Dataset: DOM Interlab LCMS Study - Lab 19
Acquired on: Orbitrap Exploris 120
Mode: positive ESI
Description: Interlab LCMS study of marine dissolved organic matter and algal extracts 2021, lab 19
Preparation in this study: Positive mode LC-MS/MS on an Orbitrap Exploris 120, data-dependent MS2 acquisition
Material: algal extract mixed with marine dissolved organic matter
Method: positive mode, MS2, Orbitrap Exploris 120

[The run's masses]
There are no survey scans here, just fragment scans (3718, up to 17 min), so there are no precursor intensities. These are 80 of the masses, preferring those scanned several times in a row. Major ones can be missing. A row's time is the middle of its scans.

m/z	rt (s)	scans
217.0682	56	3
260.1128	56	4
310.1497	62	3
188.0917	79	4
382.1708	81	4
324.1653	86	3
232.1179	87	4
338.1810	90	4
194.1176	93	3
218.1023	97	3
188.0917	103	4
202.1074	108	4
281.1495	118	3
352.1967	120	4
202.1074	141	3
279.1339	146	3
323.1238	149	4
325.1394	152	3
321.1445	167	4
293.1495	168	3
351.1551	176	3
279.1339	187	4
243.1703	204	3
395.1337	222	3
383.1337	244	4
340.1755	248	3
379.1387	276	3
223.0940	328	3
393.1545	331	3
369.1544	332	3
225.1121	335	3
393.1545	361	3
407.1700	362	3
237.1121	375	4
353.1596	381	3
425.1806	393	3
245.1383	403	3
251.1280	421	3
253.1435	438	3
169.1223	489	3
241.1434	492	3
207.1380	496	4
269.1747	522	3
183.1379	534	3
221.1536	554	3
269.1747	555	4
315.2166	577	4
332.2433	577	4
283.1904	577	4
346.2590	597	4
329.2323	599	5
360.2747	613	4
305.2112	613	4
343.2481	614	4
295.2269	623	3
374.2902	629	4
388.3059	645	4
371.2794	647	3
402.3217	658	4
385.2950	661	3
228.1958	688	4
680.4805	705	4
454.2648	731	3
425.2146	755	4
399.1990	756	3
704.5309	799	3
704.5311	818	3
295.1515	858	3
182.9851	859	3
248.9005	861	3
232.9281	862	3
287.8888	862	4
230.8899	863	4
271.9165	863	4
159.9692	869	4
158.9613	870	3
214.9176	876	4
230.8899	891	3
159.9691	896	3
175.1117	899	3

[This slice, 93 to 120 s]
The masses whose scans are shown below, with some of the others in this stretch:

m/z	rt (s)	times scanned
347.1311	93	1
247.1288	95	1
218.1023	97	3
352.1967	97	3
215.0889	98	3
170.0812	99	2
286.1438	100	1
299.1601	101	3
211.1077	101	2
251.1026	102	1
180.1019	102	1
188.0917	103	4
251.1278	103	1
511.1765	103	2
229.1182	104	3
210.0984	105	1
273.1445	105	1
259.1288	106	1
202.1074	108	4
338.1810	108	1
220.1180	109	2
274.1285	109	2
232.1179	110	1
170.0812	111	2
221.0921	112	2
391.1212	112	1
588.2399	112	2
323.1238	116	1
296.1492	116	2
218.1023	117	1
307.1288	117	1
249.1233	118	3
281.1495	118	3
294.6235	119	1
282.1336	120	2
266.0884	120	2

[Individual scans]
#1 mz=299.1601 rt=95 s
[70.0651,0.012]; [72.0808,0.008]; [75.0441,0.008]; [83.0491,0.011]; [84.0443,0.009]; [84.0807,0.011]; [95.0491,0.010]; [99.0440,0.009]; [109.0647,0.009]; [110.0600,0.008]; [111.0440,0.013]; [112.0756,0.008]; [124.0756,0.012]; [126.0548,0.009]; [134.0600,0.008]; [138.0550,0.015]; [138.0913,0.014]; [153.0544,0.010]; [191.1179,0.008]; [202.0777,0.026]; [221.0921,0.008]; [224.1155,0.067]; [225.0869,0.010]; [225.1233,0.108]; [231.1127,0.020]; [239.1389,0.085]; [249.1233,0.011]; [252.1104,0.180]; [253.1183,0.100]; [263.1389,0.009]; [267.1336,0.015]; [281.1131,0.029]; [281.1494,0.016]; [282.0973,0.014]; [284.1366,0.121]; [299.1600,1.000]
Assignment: Ion C14H23N2O5+, likely [M+H]+ of C14H22N2O5; structure open. Class: Carboxylic acids and derivatives.
Peaks: 299.1600 = C14H23N2O5+ (precursor) | 284.1366 = C13H20N2O5+• | 281.1494 = C14H21N2O4+ (loss of H2O) | 267.1336 = C13H19N2O4+ (loss of CH4O) | 263.1389 = C14H19N2O3+ (loss of 2 H2O) | 253.1183 = C12H17N2O4+ (loss of C2H6O) | 252.1104 = C12H16N2O4+• | 249.1233 = C13H17N2O3+ | 239.1389 = C12H19N2O3+ (loss of C2H4O2) | 231.1127 = C13H15N2O2+ | 225.1233 = C11H17N2O3+ (loss of C3H6O2) | 225.0869 = C10H13N2O4+ (loss of C4H10O) | 224.1155 = C11H16N2O3+• | 221.0921 = C11H13N2O3+ | 191.1179 = C11H15N2O+ (loss of C3H8O4) | 153.0544 = C8H9O3+ (loss of C6H14N2O2) | 138.0913 = C8H12NO+ (loss of C6H11NO4) | 138.0550 = C7H8NO2+ (loss of C7H15NO3) | 134.0600 = C8H8NO+ (loss of C6H15NO4) | 126.0548 = C6H8NO2+ (loss of C8H15NO3) | 124.0756 = C7H10NO+ (loss of C7H13NO4) | 112.0756 = C6H10NO+ (loss of C8H13NO4) | 111.0440 = C6H7O2+ (loss of C8H16N2O3) | 110.0600 = C6H8NO+ (loss of C8H15NO4) | 109.0647 = C7H9O+ (loss of C7H14N2O4) | 99.0440 = C5H7O2+ | 95.0491 = C6H7O+ | 84.0807 = C5H10N+ | 84.0443 = C4H6NO+ | 83.0491 = C5H7O+ | 75.0441 = C3H7O2+ | 72.0808 = C4H10N+ | 70.0651 = C4H8N+

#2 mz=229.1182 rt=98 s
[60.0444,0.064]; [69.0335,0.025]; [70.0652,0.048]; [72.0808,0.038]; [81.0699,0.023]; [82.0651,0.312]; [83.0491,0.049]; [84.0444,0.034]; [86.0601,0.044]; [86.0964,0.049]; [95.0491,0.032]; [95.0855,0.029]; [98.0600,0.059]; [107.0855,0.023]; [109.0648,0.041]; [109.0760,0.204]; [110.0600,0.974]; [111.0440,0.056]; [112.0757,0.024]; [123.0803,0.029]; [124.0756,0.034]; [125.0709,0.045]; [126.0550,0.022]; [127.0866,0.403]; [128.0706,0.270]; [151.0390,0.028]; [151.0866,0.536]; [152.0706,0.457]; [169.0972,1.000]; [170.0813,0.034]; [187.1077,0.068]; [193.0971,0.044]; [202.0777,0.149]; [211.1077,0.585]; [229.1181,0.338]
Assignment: Ion formula C10H17N2O4+; adduct and structure open.
Peaks: 229.1181 = C10H17N2O4+ (precursor) | 211.1077 = C10H15N2O3+ (loss of H2O) | 193.0971 = C10H13N2O2+ (loss of 2 H2O) | 187.1077 = C8H15N2O3+ (loss of C2H2O) | 169.0972 = C8H13N2O2+ (loss of C2H4O2) | 152.0706 = C8H10NO2+ (loss of C2H7NO2) | 151.0866 = C8H11N2O+ (loss of C2H6O3) | 128.0706 = C6H10NO2+ (loss of C4H7NO2) | 127.0866 = C6H11N2O+ (loss of C4H6O3) | 125.0709 = C6H9N2O+ (loss of C4H8O3) | 111.0440 = C6H7O2+ (loss of C4H10N2O2) | 110.0600 = C6H8NO+ (loss of C4H9NO3) | 109.0760 = C6H9N2+ (loss of C4H8O4) | 109.0648 = C7H9O+ (loss of C3H8N2O3) | 98.0600 = C5H8NO+ (loss of C5H9NO3) | 86.0964 = C5H12N+ (loss of C5H5NO4) | 86.0601 = C4H8NO+ (loss of C6H9NO3) | 83.0491 = C5H7O+ (loss of C5H10N2O3) | 82.0651 = C5H8N+ (loss of C5H9NO4) | 70.0652 = C4H8N+ (loss of C6H9NO4) | 60.0444 = C2H6NO+ (loss of C8H11NO3)
Possible structures for C10H18N2O5 [M+H-H2O]+ (probability): CC(=O)NC1C(O)OC(C)C(O)C1NC(C)=O: 0.05 | 2,4-diacetamido-2,4,6-trideoxy-altrose, CC(=O)NC1C(C)OC(O)C(NC(C)=O)C1O: 0.05 | other: 0.90

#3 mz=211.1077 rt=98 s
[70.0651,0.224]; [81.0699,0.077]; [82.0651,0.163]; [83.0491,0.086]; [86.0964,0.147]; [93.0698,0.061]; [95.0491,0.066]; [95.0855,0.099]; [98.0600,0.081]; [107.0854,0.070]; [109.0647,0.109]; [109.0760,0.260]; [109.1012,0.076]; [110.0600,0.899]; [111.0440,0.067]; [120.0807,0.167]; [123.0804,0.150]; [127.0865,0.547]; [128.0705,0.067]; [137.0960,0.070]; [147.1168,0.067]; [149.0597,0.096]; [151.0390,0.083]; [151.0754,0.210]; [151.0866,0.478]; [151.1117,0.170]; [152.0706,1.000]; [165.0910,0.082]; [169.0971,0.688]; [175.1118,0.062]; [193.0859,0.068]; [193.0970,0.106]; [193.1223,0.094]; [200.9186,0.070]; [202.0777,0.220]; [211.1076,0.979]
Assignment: Ion formula C10H15N2O3+; adduct and structure open.
Peaks: 211.1076 = C10H15N2O3+ (precursor) | 193.0970 = C10H13N2O2+ (loss of H2O) | 169.0971 = C8H13N2O2+ (loss of C2H2O) | 152.0706 = C8H10NO2+ (loss of C2H5NO) | 151.0866 = C8H11N2O+ (loss of C2H4O2) | 151.0754 = C9H11O2+ (loss of CH4N2O) | 151.0390 = C8H7O3+ (loss of C2H8N2) | 149.0597 = C9H9O2+ (loss of CH6N2O) | 137.0960 = C9H13O+ (loss of CH2N2O2) | 128.0705 = C6H10NO2+ (loss of C4H5NO) | 127.0865 = C6H11N2O+ (loss of C4H4O2) | 120.0807 = C8H10N+ (loss of C2H5NO3) | 111.0440 = C6H7O2+ (loss of C4H8N2O) | 110.0600 = C6H8NO+ (loss of C4H7NO2) | 109.1012 = C8H13+ (loss of C2H2N2O3) | 109.0760 = C6H9N2+ (loss of C4H6O3) | 109.0647 = C7H9O+ (loss of C3H6N2O2) | 107.0854 = C8H11+ (loss of C2H4N2O3) | 98.0600 = C5H8NO+ (loss of C5H7NO2) | 95.0855 = C7H11+ (loss of C3H4N2O3) | 95.0491 = C6H7O+ (loss of C4H8N2O2) | 93.0698 = C7H9+ (loss of C3H6N2O3) | 86.0964 = C5H12N+ (loss of C5H3NO3) | 83.0491 = C5H7O+ (loss of C5H8N2O2) | 82.0651 = C5H8N+ (loss of C5H7NO3) | 81.0699 = C6H9+ (loss of C4H6N2O3) | 70.0651 = C4H8N+ (loss of C6H7NO3)

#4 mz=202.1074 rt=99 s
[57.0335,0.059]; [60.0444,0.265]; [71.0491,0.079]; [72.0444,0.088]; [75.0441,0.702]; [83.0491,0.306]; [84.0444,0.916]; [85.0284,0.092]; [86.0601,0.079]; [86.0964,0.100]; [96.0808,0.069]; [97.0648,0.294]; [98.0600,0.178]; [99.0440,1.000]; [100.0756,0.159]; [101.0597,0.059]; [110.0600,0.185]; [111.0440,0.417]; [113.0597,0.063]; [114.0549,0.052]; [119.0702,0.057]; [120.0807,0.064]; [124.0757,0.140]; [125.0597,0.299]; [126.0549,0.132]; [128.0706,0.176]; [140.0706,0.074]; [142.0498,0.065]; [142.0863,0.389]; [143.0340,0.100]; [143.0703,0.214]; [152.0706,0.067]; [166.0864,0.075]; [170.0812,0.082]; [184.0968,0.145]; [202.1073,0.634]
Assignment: Ion formula C9H16NO4+; adduct and structure open.
Peaks: 202.1073 = C9H16NO4+ (precursor) | 184.0968 = C9H14NO3+ (loss of H2O) | 170.0812 = C8H12NO3+ (loss of CH4O) | 166.0864 = C9H12NO2+ (loss of 2 H2O) | 152.0706 = C8H10NO2+ | 143.0703 = C7H11O3+ (loss of C2H5NO) | 143.0340 = C6H7O4+ (loss of C3H9N) | 142.0863 = C7H12NO2+ (loss of C2H4O2) | 142.0498 = C6H8NO3+ (loss of C3H8O) | 140.0706 = C7H10NO2+ (loss of C2H6O2) | 128.0706 = C6H10NO2+ (loss of C3H6O2) | 126.0549 = C6H8NO2+ (loss of C3H8O2) | 125.0597 = C7H9O2+ (loss of C2H7NO2) | 124.0757 = C7H10NO+ (loss of C2H6O3) | 120.0807 = C8H10N+ | 119.0702 = C5H11O3+ (loss of C4H5NO) | 114.0549 = C5H8NO2+ (loss of C4H8O2) | 113.0597 = C6H9O2+ (loss of C3H7NO2) | 111.0440 = C6H7O2+ (loss of C3H9NO2) | 110.0600 = C6H8NO+ (loss of C3H8O3) | 101.0597 = C5H9O2+ (loss of C4H7NO2) | 100.0756 = C5H10NO+ (loss of C4H6O3) | 99.0440 = C5H7O2+ (loss of C4H9NO2) | 98.0600 = C5H8NO+ (loss of C4H8O3) | 97.0648 = C6H9O+ (loss of C3H7NO3) | 96.0808 = C6H10N+ (loss of C3H6O4) | 86.0964 = C5H12N+ (loss of C4H4O4) | 86.0601 = C4H8NO+ (loss of C5H8O3) | 85.0284 = C4H5O2+ (loss of C5H11NO2) | 84.0444 = C4H6NO+ (loss of C5H10O3) | 83.0491 = C5H7O+ (loss of C4H9NO3) | 75.0441 = C3H7O2+ (loss of C6H9NO2) | 72.0444 = C3H6NO+ (loss of C6H10O3) | 71.0491 = C4H7O+ (loss of C5H9NO3) | 60.0444 = C2H6NO+ (loss of C7H10O3) | 57.0335 = C3H5O+ (loss of C6H11NO3)

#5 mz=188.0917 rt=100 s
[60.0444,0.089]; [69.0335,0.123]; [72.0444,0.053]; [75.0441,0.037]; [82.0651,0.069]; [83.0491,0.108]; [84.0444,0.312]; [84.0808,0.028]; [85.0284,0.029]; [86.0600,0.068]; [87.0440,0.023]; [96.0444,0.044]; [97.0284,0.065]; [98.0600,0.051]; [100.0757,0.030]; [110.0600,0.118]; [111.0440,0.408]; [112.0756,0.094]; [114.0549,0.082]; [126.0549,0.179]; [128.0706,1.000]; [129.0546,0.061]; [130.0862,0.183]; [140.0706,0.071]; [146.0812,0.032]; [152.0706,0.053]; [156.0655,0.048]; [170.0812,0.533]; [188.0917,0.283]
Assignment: Ion formula C8H14NO4+; adduct and structure open. Class: Organooxygen compounds. May be an in-source fragment.
Peaks: 188.0917 = C8H14NO4+ (precursor) | 170.0812 = C8H12NO3+ (loss of H2O) | 156.0655 = C7H10NO3+ (loss of CH4O) | 152.0706 = C8H10NO2+ (loss of 2 H2O) | 140.0706 = C7H10NO2+ (loss of CH4O2) | 130.0862 = C6H12NO2+ (loss of C2H2O2) | 129.0546 = C6H9O3+ (loss of C2H5NO) | 128.0706 = C6H10NO2+ (loss of C2H4O2) | 126.0549 = C6H8NO2+ (loss of C2H6O2) | 114.0549 = C5H8NO2+ (loss of C3H6O2) | 112.0756 = C6H10NO+ (loss of C2H4O3) | 111.0440 = C6H7O2+ (loss of C2H7NO2) | 110.0600 = C6H8NO+ (loss of C2H6O3) | 98.0600 = C5H8NO+ (loss of C3H6O3) | 97.0284 = C5H5O2+ (loss of C3H9NO2) | 96.0444 = C5H6NO+ (loss of C3H8O3) | 86.0600 = C4H8NO+ (loss of C4H6O3) | 84.0444 = C4H6NO+ (loss of C4H8O3) | 83.0491 = C5H7O+ (loss of C3H7NO3) | 82.0651 = C5H8N+ (loss of C3H6O4) | 72.0444 = C3H6NO+ (loss of C5H8O3) | 69.0335 = C4H5O+ (loss of C4H9NO3) | 60.0444 = C2H6NO+ (loss of C6H8O3)

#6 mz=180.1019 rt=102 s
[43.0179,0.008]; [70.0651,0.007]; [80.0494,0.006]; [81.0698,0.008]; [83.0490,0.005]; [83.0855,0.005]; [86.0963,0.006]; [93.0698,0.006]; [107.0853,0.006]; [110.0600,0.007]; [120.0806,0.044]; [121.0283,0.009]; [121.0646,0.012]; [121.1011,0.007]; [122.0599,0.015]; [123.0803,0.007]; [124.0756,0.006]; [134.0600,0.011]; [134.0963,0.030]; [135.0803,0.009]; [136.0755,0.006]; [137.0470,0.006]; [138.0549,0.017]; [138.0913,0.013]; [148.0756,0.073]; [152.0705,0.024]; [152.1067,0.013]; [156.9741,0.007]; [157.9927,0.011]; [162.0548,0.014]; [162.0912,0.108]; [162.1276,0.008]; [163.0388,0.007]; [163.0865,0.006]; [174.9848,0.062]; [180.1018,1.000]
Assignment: Ion C10H14NO2+, likely [M+H]+ of C10H13NO2; structure open.
Peaks: 180.1018 = C10H14NO2+ (precursor) | 162.0912 = C10H12NO+ (loss of H2O) | 152.1067 = C9H14NO+ (loss of CO) | 152.0705 = C8H10NO2+ (loss of C2H4) | 148.0756 = C9H10NO+ (loss of CH4O) | 138.0913 = C8H12NO+ (loss of C2H2O) | 138.0549 = C7H8NO2+ (loss of C3H6) | 136.0755 = C8H10NO+ (loss of C2H4O) | 135.0803 = C9H11O+ (loss of CH3NO) | 134.0963 = C9H12N+ (loss of CH2O2) | 134.0600 = C8H8NO+ (loss of C2H6O) | 124.0756 = C7H10NO+ (loss of C3H4O) | 122.0599 = C7H8NO+ (loss of C3H6O) | 121.0646 = C8H9O+ (loss of C2H5NO) | 121.0283 = C7H5O2+ (loss of C3H9N) | 120.0806 = C8H10N+ (loss of C2H4O2) | 110.0600 = C6H8NO+ (loss of C4H6O) | 107.0853 = C8H11+ (loss of C2H3NO2) | 93.0698 = C7H9+ (loss of C3H5NO2) | 83.0855 = C6H11+ (loss of C4H3NO2) | 83.0490 = C5H7O+ (loss of C5H7NO) | 81.0698 = C6H9+ (loss of C4H5NO2) | 80.0494 = C5H6N+ (loss of C5H8O2) | 70.0651 = C4H8N+ (loss of C6H6O2) | 43.0179 = C2H3O+ (loss of C8H11NO)

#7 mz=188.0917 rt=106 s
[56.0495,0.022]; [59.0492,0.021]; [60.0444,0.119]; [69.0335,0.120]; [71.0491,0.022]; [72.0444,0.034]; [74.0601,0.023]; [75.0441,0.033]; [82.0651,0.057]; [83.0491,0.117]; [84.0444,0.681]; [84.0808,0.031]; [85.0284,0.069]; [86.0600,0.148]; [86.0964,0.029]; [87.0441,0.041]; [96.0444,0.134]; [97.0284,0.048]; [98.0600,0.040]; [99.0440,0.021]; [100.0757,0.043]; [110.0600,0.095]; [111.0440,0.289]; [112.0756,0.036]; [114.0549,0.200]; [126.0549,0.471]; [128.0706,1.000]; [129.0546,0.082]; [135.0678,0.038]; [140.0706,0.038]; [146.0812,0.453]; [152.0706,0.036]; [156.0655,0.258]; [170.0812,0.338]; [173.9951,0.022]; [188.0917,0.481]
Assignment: Ion formula C8H14NO4+; adduct and structure open. May be an in-source fragment.
Peaks: 188.0917 = C8H14NO4+ (precursor) | 170.0812 = C8H12NO3+ (loss of H2O) | 156.0655 = C7H10NO3+ (loss of CH4O) | 146.0812 = C6H12NO3+ (loss of C2H2O) | 129.0546 = C6H9O3+ (loss of C2H5NO) | 128.0706 = C6H10NO2+ (loss of C2H4O2) | 126.0549 = C6H8NO2+ (loss of C2H6O2) | 114.0549 = C5H8NO2+ (loss of C3H6O2) | 111.0440 = C6H7O2+ (loss of C2H7NO2) | 110.0600 = C6H8NO+ (loss of C2H6O3) | 100.0757 = C5H10NO+ (loss of C3H4O3) | 97.0284 = C5H5O2+ (loss of C3H9NO2) | 96.0444 = C5H6NO+ (loss of C3H8O3) | 87.0441 = C4H7O2+ (loss of C4H7NO2) | 86.0600 = C4H8NO+ (loss of C4H6O3) | 85.0284 = C4H5O2+ (loss of C4H9NO2) | 84.0444 = C4H6NO+ (loss of C4H8O3) | 83.0491 = C5H7O+ (loss of C3H7NO3) | 82.0651 = C5H8N+ (loss of C3H6O4) | 69.0335 = C4H5O+ (loss of C4H9NO3) | 60.0444 = C2H6NO+ (loss of C6H8O3)

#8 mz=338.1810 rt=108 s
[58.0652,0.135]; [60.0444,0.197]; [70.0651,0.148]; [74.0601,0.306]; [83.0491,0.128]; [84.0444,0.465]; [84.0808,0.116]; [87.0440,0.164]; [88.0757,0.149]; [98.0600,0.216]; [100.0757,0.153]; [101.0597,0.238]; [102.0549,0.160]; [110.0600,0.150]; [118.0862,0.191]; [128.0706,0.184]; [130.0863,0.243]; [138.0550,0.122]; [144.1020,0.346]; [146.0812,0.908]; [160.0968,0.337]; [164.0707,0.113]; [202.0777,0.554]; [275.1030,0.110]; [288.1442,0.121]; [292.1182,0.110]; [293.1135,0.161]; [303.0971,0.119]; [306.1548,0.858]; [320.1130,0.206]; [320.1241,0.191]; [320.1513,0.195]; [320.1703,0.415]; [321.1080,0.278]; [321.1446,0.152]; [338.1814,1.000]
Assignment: Ion C14H28NO8+, likely [M+H]+ of C14H27NO8; structure open. Class: Organooxygen compounds.
Peaks: 338.1814 = C14H28NO8+ (precursor) | 320.1703 = C14H26NO7+ (loss of H2O) | 306.1548 = C13H24NO7+ (loss of CH4O) | 288.1442 = C13H22NO6+ | 164.0707 = C9H10NO2+ | 160.0968 = C7H14NO3+ (loss of C7H14O5) | 146.0812 = C6H12NO3+ (loss of C8H16O5) | 144.1020 = C7H14NO2+ (loss of C7H14O6) | 138.0550 = C7H8NO2+ | 130.0863 = C6H12NO2+ | 128.0706 = C6H10NO2+ | 118.0862 = C5H12NO2+ | 110.0600 = C6H8NO+ | 102.0549 = C4H8NO2+ | 101.0597 = C5H9O2+ | 100.0757 = C5H10NO+ | 98.0600 = C5H8NO+ | 88.0757 = C4H10NO+ | 87.0440 = C4H7O2+ | 84.0808 = C5H10N+ | 84.0444 = C4H6NO+ | 83.0491 = C5H7O+ | 74.0601 = C3H8NO+ | 70.0651 = C4H8N+ | 60.0444 = C2H6NO+ | 58.0652 = C3H8N+

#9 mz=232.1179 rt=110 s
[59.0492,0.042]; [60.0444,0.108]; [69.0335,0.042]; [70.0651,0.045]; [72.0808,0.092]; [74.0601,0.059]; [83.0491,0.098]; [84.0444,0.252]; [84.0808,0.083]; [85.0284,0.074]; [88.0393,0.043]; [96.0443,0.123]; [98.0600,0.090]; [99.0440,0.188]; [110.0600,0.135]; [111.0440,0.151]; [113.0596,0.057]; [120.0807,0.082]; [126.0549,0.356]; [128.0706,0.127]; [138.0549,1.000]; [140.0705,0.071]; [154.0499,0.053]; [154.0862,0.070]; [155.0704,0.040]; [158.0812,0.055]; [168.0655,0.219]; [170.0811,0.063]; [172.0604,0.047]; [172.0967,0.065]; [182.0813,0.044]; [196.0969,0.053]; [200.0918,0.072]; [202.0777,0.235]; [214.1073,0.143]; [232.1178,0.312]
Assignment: Ion formula C10H18NO5+; adduct and structure open.
Peaks: 232.1178 = C10H18NO5+ (precursor) | 214.1073 = C10H16NO4+ (loss of H2O) | 200.0918 = C9H14NO4+ (loss of CH4O) | 196.0969 = C10H14NO3+ (loss of 2 H2O) | 182.0813 = C9H12NO3+ | 172.0967 = C8H14NO3+ (loss of C2H4O2) | 172.0604 = C7H10NO4+ (loss of C3H8O) | 170.0811 = C8H12NO3+ (loss of C2H6O2) | 168.0655 = C8H10NO3+ | 158.0812 = C7H12NO3+ (loss of C3H6O2) | 154.0862 = C8H12NO2+ (loss of C2H6O3) | 154.0499 = C7H8NO3+ | 140.0705 = C7H10NO2+ (loss of C3H8O3) | 138.0549 = C7H8NO2+ | 128.0706 = C6H10NO2+ (loss of C4H8O3) | 126.0549 = C6H8NO2+ (loss of C4H10O3) | 120.0807 = C8H10N+ | 113.0596 = C6H9O2+ (loss of C4H9NO3) | 111.0440 = C6H7O2+ (loss of C4H11NO3) | 110.0600 = C6H8NO+ (loss of C4H10O4) | 99.0440 = C5H7O2+ (loss of C5H11NO3) | 98.0600 = C5H8NO+ (loss of C5H10O4) | 96.0443 = C5H6NO+ (loss of C5H12O4) | 88.0393 = C3H6NO2+ (loss of C7H12O3) | 85.0284 = C4H5O2+ (loss of C6H13NO3) | 84.0808 = C5H10N+ (loss of C5H8O5) | 84.0444 = C4H6NO+ (loss of C6H12O4) | 83.0491 = C5H7O+ (loss of C5H11NO4) | 74.0601 = C3H8NO+ (loss of C7H10O4) | 72.0808 = C4H10N+ (loss of C6H8O5) | 70.0651 = C4H8N+ (loss of C6H10O5) | 69.0335 = C4H5O+ (loss of C6H13NO4) | 60.0444 = C2H6NO+ (loss of C8H12O4) | 59.0492 = C3H7O+ (loss of C7H11NO4)

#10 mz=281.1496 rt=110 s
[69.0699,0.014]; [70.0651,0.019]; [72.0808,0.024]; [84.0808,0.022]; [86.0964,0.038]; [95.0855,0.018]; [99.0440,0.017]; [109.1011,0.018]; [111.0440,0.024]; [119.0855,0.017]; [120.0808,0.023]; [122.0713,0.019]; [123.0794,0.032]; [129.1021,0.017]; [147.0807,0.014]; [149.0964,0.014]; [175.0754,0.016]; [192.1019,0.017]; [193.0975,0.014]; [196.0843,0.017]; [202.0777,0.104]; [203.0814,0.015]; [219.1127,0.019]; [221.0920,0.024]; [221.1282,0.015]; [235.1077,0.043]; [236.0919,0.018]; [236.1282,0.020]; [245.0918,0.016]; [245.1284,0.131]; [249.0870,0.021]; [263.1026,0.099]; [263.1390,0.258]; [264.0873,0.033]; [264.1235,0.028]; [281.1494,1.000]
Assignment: Ion formula C14H21N2O4+; adduct and structure open.
Peaks: 281.1494 = C14H21N2O4+ (precursor) | 264.1235 = C14H18NO4+ (loss of NH3) | 263.1390 = C14H19N2O3+ (loss of H2O) | 245.1284 = C14H17N2O2+ (loss of 2 H2O) | 236.1282 = C13H18NO3+ (loss of CH3NO) | 236.0919 = C12H14NO4+ (loss of C2H7N) | 235.1077 = C12H15N2O3+ (loss of C2H6O) | 221.1282 = C12H17N2O2+ (loss of C2H4O2) | 221.0920 = C11H13N2O3+ (loss of C3H8O) | 219.1127 = C12H15N2O2+ (loss of C2H6O2) | 193.0975 = C10H13N2O2+ (loss of C4H8O2) | 192.1019 = C11H14NO2+ (loss of C3H7NO2) | 175.0754 = C11H11O2+ (loss of C3H10N2O2) | 149.0964 = C10H13O+ (loss of C4H8N2O3) | 147.0807 = C10H11O+ (loss of C4H10N2O3) | 129.1021 = C6H13N2O+ (loss of C8H8O3) | 120.0808 = C8H10N+ (loss of C6H11NO4) | 119.0855 = C9H11+ (loss of C5H10N2O4) | 111.0440 = C6H7O2+ (loss of C8H14N2O2) | 109.1011 = C8H13+ (loss of C6H8N2O4) | 99.0440 = C5H7O2+ (loss of C9H14N2O2) | 95.0855 = C7H11+ (loss of C7H10N2O4) | 86.0964 = C5H12N+ (loss of C9H9NO4) | 84.0808 = C5H10N+ (loss of C9H11NO4) | 72.0808 = C4H10N+ | 70.0651 = C4H8N+ | 69.0699 = C5H9+

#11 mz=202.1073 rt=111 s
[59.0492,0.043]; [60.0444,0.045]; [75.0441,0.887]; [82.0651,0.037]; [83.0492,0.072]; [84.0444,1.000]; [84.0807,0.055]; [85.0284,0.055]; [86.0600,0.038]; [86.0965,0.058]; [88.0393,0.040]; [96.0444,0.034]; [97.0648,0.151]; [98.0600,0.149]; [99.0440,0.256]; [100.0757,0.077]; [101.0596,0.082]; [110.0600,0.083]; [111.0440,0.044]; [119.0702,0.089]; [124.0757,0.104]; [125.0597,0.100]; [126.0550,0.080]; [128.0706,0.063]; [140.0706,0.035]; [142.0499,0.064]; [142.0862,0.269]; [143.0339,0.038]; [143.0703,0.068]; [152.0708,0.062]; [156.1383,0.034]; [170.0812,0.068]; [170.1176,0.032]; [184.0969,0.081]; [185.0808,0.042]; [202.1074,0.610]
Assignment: Ion formula C9H16NO4+; adduct and structure open.
Peaks: 202.1074 = C9H16NO4+ (precursor) | 185.0808 = C9H13O4+ (loss of NH3) | 184.0969 = C9H14NO3+ (loss of H2O) | 170.0812 = C8H12NO3+ (loss of CH4O) | 152.0708 = C8H10NO2+ | 143.0703 = C7H11O3+ (loss of C2H5NO) | 142.0862 = C7H12NO2+ (loss of C2H4O2) | 142.0499 = C6H8NO3+ (loss of C3H8O) | 128.0706 = C6H10NO2+ (loss of C3H6O2) | 126.0550 = C6H8NO2+ (loss of C3H8O2) | 125.0597 = C7H9O2+ (loss of C2H7NO2) | 124.0757 = C7H10NO+ (loss of C2H6O3) | 119.0702 = C5H11O3+ (loss of C4H5NO) | 111.0440 = C6H7O2+ (loss of C3H9NO2) | 110.0600 = C6H8NO+ (loss of C3H8O3) | 101.0596 = C5H9O2+ (loss of C4H7NO2) | 100.0757 = C5H10NO+ (loss of C4H6O3) | 99.0440 = C5H7O2+ (loss of C4H9NO2) | 98.0600 = C5H8NO+ (loss of C4H8O3) | 97.0648 = C6H9O+ (loss of C3H7NO3) | 88.0393 = C3H6NO2+ (loss of C6H10O2) | 86.0965 = C5H12N+ (loss of C4H4O4) | 85.0284 = C4H5O2+ (loss of C5H11NO2) | 84.0807 = C5H10N+ (loss of C4H6O4) | 84.0444 = C4H6NO+ (loss of C5H10O3) | 83.0492 = C5H7O+ (loss of C4H9NO3) | 75.0441 = C3H7O2+ (loss of C6H9NO2) | 60.0444 = C2H6NO+ (loss of C7H10O3) | 59.0492 = C3H7O+ (loss of C6H9NO3)

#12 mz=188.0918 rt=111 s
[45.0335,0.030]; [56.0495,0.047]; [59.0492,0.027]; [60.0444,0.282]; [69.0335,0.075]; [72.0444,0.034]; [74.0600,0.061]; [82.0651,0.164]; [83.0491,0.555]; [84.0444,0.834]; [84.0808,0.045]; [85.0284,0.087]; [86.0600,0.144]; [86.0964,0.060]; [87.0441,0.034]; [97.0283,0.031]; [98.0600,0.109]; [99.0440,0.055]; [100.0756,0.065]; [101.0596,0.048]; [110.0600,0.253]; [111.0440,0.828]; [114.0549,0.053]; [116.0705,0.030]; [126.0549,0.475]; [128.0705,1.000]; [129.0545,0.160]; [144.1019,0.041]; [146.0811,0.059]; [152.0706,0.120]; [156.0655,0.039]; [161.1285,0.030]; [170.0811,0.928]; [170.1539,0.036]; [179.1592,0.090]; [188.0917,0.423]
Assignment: Ion formula C8H14NO4+; adduct and structure open. Class: Organooxygen compounds. May be an in-source fragment.
Peaks: 188.0917 = C8H14NO4+ (precursor) | 170.0811 = C8H12NO3+ (loss of H2O) | 152.0706 = C8H10NO2+ (loss of 2 H2O) | 146.0811 = C6H12NO3+ (loss of C2H2O) | 144.1019 = C7H14NO2+ (loss of CO2) | 129.0545 = C6H9O3+ (loss of C2H5NO) | 128.0705 = C6H10NO2+ (loss of C2H4O2) | 126.0549 = C6H8NO2+ (loss of C2H6O2) | 114.0549 = C5H8NO2+ (loss of C3H6O2) | 111.0440 = C6H7O2+ (loss of C2H7NO2) | 110.0600 = C6H8NO+ (loss of C2H6O3) | 101.0596 = C5H9O2+ (loss of C3H5NO2) | 100.0756 = C5H10NO+ (loss of C3H4O3) | 99.0440 = C5H7O2+ (loss of C3H7NO2) | 98.0600 = C5H8NO+ (loss of C3H6O3) | 86.0964 = C5H12N+ (loss of C3H2O4) | 86.0600 = C4H8NO+ (loss of C4H6O3) | 85.0284 = C4H5O2+ (loss of C4H9NO2) | 84.0808 = C5H10N+ (loss of C3H4O4) | 84.0444 = C4H6NO+ (loss of C4H8O3) | 83.0491 = C5H7O+ (loss of C3H7NO3) | 82.0651 = C5H8N+ (loss of C3H6O4) | 74.0600 = C3H8NO+ (loss of C5H6O3) | 69.0335 = C4H5O+ (loss of C4H9NO3) | 60.0444 = C2H6NO+ (loss of C6H8O3) | 56.0495 = C3H6N+ (loss of C5H8O4)

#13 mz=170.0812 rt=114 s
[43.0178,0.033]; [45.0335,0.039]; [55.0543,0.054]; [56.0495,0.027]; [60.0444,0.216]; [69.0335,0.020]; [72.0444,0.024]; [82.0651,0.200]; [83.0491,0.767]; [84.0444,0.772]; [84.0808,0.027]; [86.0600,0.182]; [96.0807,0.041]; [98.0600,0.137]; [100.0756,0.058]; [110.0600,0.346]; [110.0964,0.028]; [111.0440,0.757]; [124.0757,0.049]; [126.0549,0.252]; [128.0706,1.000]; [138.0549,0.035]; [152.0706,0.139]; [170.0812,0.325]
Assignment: Ion formula C8H12NO3+; adduct and structure open. May be an in-source fragment.
Peaks: 170.0812 = C8H12NO3+ (precursor) | 152.0706 = C8H10NO2+ (loss of H2O) | 128.0706 = C6H10NO2+ (loss of C2H2O) | 126.0549 = C6H8NO2+ (loss of C2H4O) | 124.0757 = C7H10NO+ (loss of CH2O2) | 111.0440 = C6H7O2+ (loss of C2H5NO) | 110.0600 = C6H8NO+ (loss of C2H4O2) | 100.0756 = C5H10NO+ (loss of C3H2O2) | 98.0600 = C5H8NO+ (loss of C3H4O2) | 96.0807 = C6H10N+ (loss of C2H2O3) | 86.0600 = C4H8NO+ (loss of C4H4O2) | 84.0444 = C4H6NO+ (loss of C4H6O2) | 83.0491 = C5H7O+ (loss of C3H5NO2) | 82.0651 = C5H8N+ (loss of C3H4O3) | 60.0444 = C2H6NO+ (loss of C6H6O2) | 55.0543 = C4H7+ (loss of C4H5NO3)

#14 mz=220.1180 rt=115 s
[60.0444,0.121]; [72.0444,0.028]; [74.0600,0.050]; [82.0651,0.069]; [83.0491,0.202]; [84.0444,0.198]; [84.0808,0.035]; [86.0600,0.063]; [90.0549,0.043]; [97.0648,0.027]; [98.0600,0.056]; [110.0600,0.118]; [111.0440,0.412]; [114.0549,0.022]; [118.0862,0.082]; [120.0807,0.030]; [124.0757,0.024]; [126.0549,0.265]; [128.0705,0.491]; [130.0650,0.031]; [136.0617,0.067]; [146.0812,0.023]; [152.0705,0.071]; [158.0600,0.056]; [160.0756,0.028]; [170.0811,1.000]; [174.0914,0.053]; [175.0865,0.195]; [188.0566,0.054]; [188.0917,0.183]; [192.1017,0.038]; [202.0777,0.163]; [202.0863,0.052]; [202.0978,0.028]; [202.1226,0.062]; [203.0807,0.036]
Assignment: Ion C9H18NO5+, likely [M+H]+ of C9H17NO5; structure open. Class: Organooxygen compounds.
Peaks: 188.0917 = C8H14NO4+ (loss of CH4O) | 170.0811 = C8H12NO3+ | 152.0705 = C8H10NO2+ | 128.0705 = C6H10NO2+ (loss of C3H8O3) | 126.0549 = C6H8NO2+ | 118.0862 = C5H12NO2+ (loss of C4H6O3) | 111.0440 = C6H7O2+ | 110.0600 = C6H8NO+ | 98.0600 = C5H8NO+ (loss of C4H10O4) | 90.0549 = C3H8NO2+ (loss of C6H10O3) | 86.0600 = C4H8NO+ (loss of C5H10O4) | 84.0444 = C4H6NO+ (loss of C5H12O4) | 83.0491 = C5H7O+ (loss of C4H11NO4) | 82.0651 = C5H8N+ (loss of C4H10O5) | 74.0600 = C3H8NO+ (loss of C6H10O4) | 60.0444 = C2H6NO+ (loss of C7H12O4)

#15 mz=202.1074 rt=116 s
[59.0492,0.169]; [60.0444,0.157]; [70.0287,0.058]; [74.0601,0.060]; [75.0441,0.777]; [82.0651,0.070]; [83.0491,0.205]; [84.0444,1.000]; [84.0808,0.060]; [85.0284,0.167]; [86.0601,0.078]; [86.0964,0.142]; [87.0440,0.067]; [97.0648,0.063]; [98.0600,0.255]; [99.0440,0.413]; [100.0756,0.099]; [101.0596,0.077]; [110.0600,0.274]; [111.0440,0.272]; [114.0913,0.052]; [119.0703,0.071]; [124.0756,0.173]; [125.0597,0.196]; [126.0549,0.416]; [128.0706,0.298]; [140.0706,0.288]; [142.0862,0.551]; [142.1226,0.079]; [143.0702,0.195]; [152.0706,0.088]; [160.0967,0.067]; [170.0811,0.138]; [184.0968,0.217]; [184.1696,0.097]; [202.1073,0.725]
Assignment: Ion formula C9H16NO4+; adduct and structure open.
Peaks: 202.1073 = C9H16NO4+ (precursor) | 184.0968 = C9H14NO3+ (loss of H2O) | 170.0811 = C8H12NO3+ (loss of CH4O) | 160.0967 = C7H14NO3+ (loss of C2H2O) | 152.0706 = C8H10NO2+ | 143.0702 = C7H11O3+ (loss of C2H5NO) | 142.0862 = C7H12NO2+ (loss of C2H4O2) | 140.0706 = C7H10NO2+ (loss of C2H6O2) | 128.0706 = C6H10NO2+ (loss of C3H6O2) | 126.0549 = C6H8NO2+ (loss of C3H8O2) | 125.0597 = C7H9O2+ (loss of C2H7NO2) | 124.0756 = C7H10NO+ (loss of C2H6O3) | 119.0703 = C5H11O3+ (loss of C4H5NO) | 114.0913 = C6H12NO+ (loss of C3H4O3) | 111.0440 = C6H7O2+ (loss of C3H9NO2) | 110.0600 = C6H8NO+ (loss of C3H8O3) | 101.0596 = C5H9O2+ (loss of C4H7NO2) | 100.0756 = C5H10NO+ (loss of C4H6O3) | 99.0440 = C5H7O2+ (loss of C4H9NO2) | 98.0600 = C5H8NO+ (loss of C4H8O3) | 97.0648 = C6H9O+ (loss of C3H7NO3) | 87.0440 = C4H7O2+ (loss of C5H9NO2) | 86.0964 = C5H12N+ (loss of C4H4O4) | 86.0601 = C4H8NO+ (loss of C5H8O3) | 85.0284 = C4H5O2+ (loss of C5H11NO2) | 84.0808 = C5H10N+ (loss of C4H6O4) | 84.0444 = C4H6NO+ (loss of C5H10O3) | 83.0491 = C5H7O+ (loss of C4H9NO3) | 82.0651 = C5H8N+ (loss of C4H8O4) | 75.0441 = C3H7O2+ (loss of C6H9NO2) | 74.0601 = C3H8NO+ (loss of C6H8O3) | 70.0287 = C3H4NO+ (loss of C6H12O3) | 60.0444 = C2H6NO+ (loss of C7H10O3) | 59.0492 = C3H7O+ (loss of C6H9NO3)

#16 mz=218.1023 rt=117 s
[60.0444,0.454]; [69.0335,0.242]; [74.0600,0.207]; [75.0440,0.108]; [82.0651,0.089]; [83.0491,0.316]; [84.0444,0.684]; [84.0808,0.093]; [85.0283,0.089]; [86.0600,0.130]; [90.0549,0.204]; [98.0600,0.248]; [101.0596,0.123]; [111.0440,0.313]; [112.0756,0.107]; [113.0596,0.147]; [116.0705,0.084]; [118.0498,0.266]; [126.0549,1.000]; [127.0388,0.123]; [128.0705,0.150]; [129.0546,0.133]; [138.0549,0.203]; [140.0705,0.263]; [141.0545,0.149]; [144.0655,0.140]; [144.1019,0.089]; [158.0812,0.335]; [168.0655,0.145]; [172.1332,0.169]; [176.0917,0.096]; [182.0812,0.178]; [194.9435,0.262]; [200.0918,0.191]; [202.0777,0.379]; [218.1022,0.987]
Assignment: Ion formula C9H16NO5+; adduct and structure open.
Peaks: 218.1022 = C9H16NO5+ (precursor) | 200.0918 = C9H14NO4+ (loss of H2O) | 182.0812 = C9H12NO3+ (loss of 2 H2O) | 176.0917 = C7H14NO4+ (loss of C2H2O) | 168.0655 = C8H10NO3+ | 158.0812 = C7H12NO3+ (loss of C2H4O2) | 144.1019 = C7H14NO2+ (loss of C2H2O3) | 144.0655 = C6H10NO3+ (loss of C3H6O2) | 141.0545 = C7H9O3+ (loss of C2H7NO2) | 140.0705 = C7H10NO2+ (loss of C2H6O3) | 138.0549 = C7H8NO2+ | 129.0546 = C6H9O3+ (loss of C3H7NO2) | 128.0705 = C6H10NO2+ (loss of C3H6O3) | 127.0388 = C6H7O3+ (loss of C3H9NO2) | 126.0549 = C6H8NO2+ (loss of C3H8O3) | 118.0498 = C4H8NO3+ (loss of C5H8O2) | 116.0705 = C5H10NO2+ (loss of C4H6O3) | 113.0596 = C6H9O2+ (loss of C3H7NO3) | 112.0756 = C6H10NO+ (loss of C3H6O4) | 111.0440 = C6H7O2+ (loss of C3H9NO3) | 101.0596 = C5H9O2+ (loss of C4H7NO3) | 98.0600 = C5H8NO+ (loss of C4H8O4) | 90.0549 = C3H8NO2+ (loss of C6H8O3) | 86.0600 = C4H8NO+ (loss of C5H8O4) | 85.0283 = C4H5O2+ (loss of C5H11NO3) | 84.0808 = C5H10N+ (loss of C4H6O5) | 84.0444 = C4H6NO+ (loss of C5H10O4) | 83.0491 = C5H7O+ (loss of C4H9NO4) | 82.0651 = C5H8N+ (loss of C4H8O5) | 75.0440 = C3H7O2+ (loss of C6H9NO3) | 74.0600 = C3H8NO+ (loss of C6H8O4) | 69.0335 = C4H5O+ (loss of C5H11NO4) | 60.0444 = C2H6NO+ (loss of C7H10O4)

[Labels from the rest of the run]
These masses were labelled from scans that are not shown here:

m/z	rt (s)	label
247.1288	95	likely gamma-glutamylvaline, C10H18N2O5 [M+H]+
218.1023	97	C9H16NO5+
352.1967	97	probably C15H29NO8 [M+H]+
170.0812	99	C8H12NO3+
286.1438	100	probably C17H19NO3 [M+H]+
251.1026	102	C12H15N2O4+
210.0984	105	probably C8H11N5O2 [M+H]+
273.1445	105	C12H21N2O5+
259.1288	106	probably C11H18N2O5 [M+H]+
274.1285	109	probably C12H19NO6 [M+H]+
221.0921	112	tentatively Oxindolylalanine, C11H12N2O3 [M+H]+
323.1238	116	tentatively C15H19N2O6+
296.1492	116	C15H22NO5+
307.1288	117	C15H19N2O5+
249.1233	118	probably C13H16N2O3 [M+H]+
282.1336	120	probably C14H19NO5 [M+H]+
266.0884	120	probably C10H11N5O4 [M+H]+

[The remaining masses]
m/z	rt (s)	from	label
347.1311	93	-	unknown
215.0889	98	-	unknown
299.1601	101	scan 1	probably C14H22N2O5 [M+H]+
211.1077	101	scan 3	C10H15N2O3+
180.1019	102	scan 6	probably C10H13NO2 [M+H]+
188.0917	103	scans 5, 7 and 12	C8H14NO4+
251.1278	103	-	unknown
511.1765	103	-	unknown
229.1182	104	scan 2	C10H17N2O4+
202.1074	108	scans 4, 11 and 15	C9H16NO4+
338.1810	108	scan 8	probably C14H27NO8 [M+H]+
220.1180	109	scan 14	probably C9H17NO5 [M+H]+
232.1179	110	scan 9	C10H18NO5+
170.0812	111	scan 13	C8H12NO3+
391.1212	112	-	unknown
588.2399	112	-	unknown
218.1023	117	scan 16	C9H16NO5+
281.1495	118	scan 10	C14H21N2O4+
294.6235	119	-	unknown